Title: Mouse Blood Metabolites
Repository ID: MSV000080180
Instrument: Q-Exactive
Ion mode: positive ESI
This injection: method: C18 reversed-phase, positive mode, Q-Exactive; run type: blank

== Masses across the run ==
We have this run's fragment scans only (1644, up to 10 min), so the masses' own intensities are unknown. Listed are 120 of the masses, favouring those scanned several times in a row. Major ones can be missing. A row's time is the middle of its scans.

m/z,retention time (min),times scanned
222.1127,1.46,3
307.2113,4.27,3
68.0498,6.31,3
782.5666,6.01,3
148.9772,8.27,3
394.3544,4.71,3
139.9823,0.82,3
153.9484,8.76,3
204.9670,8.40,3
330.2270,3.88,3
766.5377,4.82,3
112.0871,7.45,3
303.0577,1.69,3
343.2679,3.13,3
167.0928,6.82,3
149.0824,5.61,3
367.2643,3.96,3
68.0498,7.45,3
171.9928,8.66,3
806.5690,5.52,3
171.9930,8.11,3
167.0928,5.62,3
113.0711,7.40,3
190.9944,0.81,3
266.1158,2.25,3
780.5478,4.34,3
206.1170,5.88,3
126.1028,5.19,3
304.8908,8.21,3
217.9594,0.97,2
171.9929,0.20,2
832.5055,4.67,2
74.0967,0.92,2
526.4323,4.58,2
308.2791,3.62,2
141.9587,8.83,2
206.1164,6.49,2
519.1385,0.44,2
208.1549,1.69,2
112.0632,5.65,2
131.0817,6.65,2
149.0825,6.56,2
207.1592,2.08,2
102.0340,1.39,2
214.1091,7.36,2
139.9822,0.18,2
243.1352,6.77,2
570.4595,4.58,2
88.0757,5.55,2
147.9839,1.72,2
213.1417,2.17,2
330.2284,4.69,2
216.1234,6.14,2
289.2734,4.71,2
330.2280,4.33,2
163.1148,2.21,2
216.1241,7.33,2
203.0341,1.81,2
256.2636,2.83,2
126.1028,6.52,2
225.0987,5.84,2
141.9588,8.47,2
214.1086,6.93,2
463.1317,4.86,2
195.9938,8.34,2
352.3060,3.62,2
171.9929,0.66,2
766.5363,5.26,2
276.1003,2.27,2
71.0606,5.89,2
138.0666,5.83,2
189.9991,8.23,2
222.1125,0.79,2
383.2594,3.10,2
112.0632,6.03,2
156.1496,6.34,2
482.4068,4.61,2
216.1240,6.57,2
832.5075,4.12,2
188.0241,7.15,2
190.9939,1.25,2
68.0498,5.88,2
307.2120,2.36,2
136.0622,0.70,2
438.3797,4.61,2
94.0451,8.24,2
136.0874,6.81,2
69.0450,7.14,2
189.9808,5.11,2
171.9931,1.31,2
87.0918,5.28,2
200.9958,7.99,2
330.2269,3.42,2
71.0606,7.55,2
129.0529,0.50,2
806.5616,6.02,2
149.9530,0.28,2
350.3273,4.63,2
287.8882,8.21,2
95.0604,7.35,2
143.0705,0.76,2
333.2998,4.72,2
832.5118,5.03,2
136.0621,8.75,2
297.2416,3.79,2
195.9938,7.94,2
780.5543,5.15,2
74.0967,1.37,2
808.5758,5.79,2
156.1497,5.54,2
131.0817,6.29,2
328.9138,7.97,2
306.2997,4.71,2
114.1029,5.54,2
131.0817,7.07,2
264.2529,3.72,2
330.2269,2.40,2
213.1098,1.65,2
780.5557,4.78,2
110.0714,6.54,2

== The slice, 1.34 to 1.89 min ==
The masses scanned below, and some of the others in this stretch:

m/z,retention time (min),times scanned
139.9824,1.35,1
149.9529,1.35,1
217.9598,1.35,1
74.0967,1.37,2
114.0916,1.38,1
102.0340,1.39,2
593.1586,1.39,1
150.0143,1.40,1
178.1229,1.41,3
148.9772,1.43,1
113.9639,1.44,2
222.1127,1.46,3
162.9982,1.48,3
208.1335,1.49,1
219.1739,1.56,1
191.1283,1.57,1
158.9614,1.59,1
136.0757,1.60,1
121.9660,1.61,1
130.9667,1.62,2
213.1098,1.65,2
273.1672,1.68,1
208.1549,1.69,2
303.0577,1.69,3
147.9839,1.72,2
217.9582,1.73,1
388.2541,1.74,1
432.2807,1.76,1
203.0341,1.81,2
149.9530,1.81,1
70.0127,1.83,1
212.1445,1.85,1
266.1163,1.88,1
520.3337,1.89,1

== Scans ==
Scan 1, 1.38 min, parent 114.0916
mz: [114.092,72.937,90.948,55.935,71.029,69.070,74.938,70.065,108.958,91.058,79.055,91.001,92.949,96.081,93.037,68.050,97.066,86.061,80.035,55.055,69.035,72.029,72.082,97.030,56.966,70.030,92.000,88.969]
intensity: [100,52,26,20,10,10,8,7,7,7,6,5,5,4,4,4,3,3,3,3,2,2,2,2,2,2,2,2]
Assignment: Likely formula C6H11NO ([M+H]+, ion C6H12NO+).

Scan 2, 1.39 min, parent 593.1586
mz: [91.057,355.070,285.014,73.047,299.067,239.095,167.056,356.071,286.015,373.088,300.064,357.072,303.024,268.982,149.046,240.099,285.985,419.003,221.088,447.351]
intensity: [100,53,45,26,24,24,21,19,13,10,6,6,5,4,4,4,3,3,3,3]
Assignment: Reads as siloxane background ion. Confidence 0.95.

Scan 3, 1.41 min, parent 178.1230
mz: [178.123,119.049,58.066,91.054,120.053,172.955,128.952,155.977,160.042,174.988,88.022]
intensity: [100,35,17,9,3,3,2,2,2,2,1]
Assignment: Ion formula C11H16NO+; adduct and structure open. Confidence 1.00.
Structure candidates for C11H16NO [M]+, most likely first:
- (3-formylphenyl)methyl-trimethylazanium, C[N+](C)(C)Cc1cccc(C=O)c1 0.18
- (2-formylphenyl)methyl-trimethylazanium, C[N+](C)(C)Cc1ccccc1C=O 0.18
- trimethyl(phenacyl)azanium, C[N+](C)(C)CC(=O)c1ccccc1 0.16
- (4-formylphenyl)methyl-trimethylazanium, C[N+](C)(C)Cc1ccc(C=O)cc1 0.04
- not listed 0.44
Peak formulas, by exact mass:
- m/z 58.066 C3H8N+ (C8H8O lost)
- m/z 91.054 C7H7+ (C4H9NO lost)
- m/z 119.049 C8H7O+ (C3H9N lost)
- m/z 178.123 C11H16NO+ precursor

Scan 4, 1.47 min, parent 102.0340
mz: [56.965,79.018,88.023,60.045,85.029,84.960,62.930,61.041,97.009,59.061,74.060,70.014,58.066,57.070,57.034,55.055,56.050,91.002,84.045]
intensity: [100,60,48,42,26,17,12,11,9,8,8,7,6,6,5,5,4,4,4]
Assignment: Fragments with one fitting formula: 57.034 C3H5O+.

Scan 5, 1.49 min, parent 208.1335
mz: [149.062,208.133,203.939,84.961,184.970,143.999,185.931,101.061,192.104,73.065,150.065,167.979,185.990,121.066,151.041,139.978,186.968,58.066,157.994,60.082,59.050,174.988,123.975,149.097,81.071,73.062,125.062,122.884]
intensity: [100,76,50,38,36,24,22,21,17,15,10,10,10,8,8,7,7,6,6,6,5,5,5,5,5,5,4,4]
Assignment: Ion formula probably C12H18NO2+.

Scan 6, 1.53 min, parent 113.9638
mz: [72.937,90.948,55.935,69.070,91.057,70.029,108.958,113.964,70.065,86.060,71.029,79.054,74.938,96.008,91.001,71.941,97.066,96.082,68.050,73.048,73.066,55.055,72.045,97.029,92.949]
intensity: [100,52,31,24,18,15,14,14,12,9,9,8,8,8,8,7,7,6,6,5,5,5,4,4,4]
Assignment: Probably not a sample metabolite as such: iron adduct ion, FeC2H4NO+. Confidence 0.97.

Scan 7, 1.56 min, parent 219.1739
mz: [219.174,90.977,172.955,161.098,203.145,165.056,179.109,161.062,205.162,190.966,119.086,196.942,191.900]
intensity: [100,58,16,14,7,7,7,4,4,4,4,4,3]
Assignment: Ion formula probably C15H23O+.

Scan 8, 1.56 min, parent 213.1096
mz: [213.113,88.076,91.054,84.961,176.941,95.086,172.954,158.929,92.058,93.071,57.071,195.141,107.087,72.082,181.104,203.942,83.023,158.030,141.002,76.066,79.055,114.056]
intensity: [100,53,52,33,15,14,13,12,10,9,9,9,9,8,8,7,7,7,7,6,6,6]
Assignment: Fragments with one fitting formula: 88.076 C4H10NO+, 72.082 C4H10N+, 57.071 C4H9+.

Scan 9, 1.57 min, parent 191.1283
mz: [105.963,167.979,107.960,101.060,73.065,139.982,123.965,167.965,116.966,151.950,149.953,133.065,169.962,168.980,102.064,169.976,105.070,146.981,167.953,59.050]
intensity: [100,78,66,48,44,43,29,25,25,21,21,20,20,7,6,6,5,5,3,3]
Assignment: Ion formula C9H19O4+; adduct and structure open. This ion alone may not settle the call. Much of the strong signal is not assigned to this ion.

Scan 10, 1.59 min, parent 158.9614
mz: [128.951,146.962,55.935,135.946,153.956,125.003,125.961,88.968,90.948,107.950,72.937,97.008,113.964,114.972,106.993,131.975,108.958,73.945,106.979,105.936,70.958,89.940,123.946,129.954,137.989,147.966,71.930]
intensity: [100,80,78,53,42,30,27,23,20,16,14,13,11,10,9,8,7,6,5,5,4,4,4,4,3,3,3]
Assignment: Reads as salt cluster ion. Confidence 0.80.

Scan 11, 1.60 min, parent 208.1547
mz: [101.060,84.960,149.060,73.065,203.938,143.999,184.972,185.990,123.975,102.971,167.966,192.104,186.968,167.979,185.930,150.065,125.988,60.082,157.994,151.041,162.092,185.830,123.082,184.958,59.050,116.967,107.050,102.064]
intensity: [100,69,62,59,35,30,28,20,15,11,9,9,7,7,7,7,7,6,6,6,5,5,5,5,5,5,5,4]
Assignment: Likely formula C9H18O4 ([M+NH4]+, ion C9H22NO4+). Much of the strong signal is not assigned to this ion.

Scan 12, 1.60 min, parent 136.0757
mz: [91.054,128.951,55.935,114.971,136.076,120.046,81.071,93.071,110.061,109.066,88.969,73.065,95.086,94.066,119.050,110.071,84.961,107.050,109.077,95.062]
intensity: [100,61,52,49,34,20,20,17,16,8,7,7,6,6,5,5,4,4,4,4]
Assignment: Ion formula probably C8H10NO+. Confidence 0.76.
Peak formulas, by exact mass:
- m/z 81.071 C6H9+ (C2HNO lost)
- m/z 91.054 C7H7+ (CH3NO lost)
- m/z 93.071 C7H9+ (HNCO lost)
- m/z 94.066 C6H8N+ (C2H2O lost)
- m/z 107.050 C7H7O+ (CH3N lost)
- m/z 109.066 C7H9O+ (HCN lost)
- m/z 110.061 C6H8NO+ (C2H2 lost)
- m/z 119.050 C8H7O+ (NH3 lost)
- m/z 120.046 C7H6NO+ (CH4 lost)
- m/z 136.076 C8H10NO+ precursor

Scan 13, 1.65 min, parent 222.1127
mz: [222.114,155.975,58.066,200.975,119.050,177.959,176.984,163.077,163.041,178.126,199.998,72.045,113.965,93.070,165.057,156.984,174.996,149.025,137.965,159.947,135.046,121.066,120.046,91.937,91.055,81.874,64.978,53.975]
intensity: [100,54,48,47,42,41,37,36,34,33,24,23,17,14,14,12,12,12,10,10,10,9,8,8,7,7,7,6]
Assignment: Likely formula C12H15NO3 ([M+H]+, ion C12H16NO3+).

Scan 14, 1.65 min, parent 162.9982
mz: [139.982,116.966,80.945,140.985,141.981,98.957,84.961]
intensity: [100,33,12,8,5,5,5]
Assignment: Reads as inorganic or metal-containing ion. Confidence 0.80.

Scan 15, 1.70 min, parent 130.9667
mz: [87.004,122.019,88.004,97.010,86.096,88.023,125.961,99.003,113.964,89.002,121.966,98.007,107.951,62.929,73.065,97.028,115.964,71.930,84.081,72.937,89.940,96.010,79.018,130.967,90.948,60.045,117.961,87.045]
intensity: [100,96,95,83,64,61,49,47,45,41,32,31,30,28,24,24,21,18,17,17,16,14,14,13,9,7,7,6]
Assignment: Probably not a sample metabolite as such: iron adduct ion, FeC2H5NO2+. This scan alone may not settle the call. Confidence 0.95.

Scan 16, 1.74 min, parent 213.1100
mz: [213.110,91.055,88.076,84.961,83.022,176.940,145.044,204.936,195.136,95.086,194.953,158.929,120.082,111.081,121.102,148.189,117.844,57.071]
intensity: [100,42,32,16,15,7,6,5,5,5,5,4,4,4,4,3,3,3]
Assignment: Comes out with scan 11, and together they fit one molecule, C9H18O4, as [M+NH4]+ there and [M+Na]+ here. From this scan alone: Fragments with one fitting formula: 88.076 C4H10NO+, 57.071 C4H9+.

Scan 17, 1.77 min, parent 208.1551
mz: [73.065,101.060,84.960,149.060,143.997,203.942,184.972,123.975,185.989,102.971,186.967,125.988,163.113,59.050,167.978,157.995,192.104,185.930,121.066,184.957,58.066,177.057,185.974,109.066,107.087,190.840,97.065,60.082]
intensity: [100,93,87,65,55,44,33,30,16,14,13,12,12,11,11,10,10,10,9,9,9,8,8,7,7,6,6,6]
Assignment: Likely formula C9H18O4 ([M+NH4]+, ion C9H22NO4+). Much of the strong signal is not assigned to this ion.

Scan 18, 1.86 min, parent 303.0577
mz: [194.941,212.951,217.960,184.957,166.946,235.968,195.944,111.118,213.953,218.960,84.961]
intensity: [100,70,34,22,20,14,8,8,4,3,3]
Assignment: Reads as inorganic or metal-containing ion. Confidence 0.80.

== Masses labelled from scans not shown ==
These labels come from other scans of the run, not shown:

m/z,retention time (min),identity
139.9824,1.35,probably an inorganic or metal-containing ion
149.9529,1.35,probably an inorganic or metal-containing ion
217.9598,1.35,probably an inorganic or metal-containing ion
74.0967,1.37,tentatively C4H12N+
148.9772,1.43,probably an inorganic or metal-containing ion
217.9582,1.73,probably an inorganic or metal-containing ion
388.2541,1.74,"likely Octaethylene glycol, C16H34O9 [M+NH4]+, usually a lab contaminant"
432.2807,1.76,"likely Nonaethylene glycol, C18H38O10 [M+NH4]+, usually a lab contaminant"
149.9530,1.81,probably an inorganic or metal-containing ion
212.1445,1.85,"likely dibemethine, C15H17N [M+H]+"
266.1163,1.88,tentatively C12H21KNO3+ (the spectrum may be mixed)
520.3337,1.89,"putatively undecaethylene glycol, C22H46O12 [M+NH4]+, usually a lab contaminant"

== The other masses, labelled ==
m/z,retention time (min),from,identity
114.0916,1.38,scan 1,probably C6H11NO [M+H]+
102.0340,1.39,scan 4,no label
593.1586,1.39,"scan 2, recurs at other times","probably a siloxane background ion (perhaps background, or a peak's tail)"
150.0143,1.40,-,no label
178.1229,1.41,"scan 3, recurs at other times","C11H16NO+ (perhaps background, or a peak's tail)"
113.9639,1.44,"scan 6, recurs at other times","probably an iron adduct ion (perhaps background, or a peak's tail)"
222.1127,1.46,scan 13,probably C12H15NO3 [M+H]+
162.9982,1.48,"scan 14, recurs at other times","probably an inorganic or metal-containing ion (perhaps background, or a peak's tail)"
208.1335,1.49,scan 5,tentatively C12H18NO2+
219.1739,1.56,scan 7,tentatively C15H23O+
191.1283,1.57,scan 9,probably C9H19O4+ (the spectrum may be mixed)
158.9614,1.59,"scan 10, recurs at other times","probably a salt cluster ion (perhaps background, or a peak's tail)"
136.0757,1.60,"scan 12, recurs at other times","tentatively C8H10NO+ (perhaps background, or a peak's tail)"
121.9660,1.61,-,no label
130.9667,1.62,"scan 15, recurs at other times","probably an iron adduct ion (perhaps background, or a peak's tail)"
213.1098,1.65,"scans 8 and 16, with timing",probably [M+Na]+ of the molecule that gives 208.1549 (C9H18O4)
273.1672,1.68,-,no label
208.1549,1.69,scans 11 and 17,probably C9H18O4 [M+NH4]+ (the spectrum may be mixed)
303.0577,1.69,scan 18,probably an inorganic or metal-containing ion
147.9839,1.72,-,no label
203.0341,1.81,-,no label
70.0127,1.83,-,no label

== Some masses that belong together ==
- At 1.69 min, 2 masses probably come from one molecule, C9H18O4: 208.1549 [M+NH4]+ and 213.1098 [M+Na]+.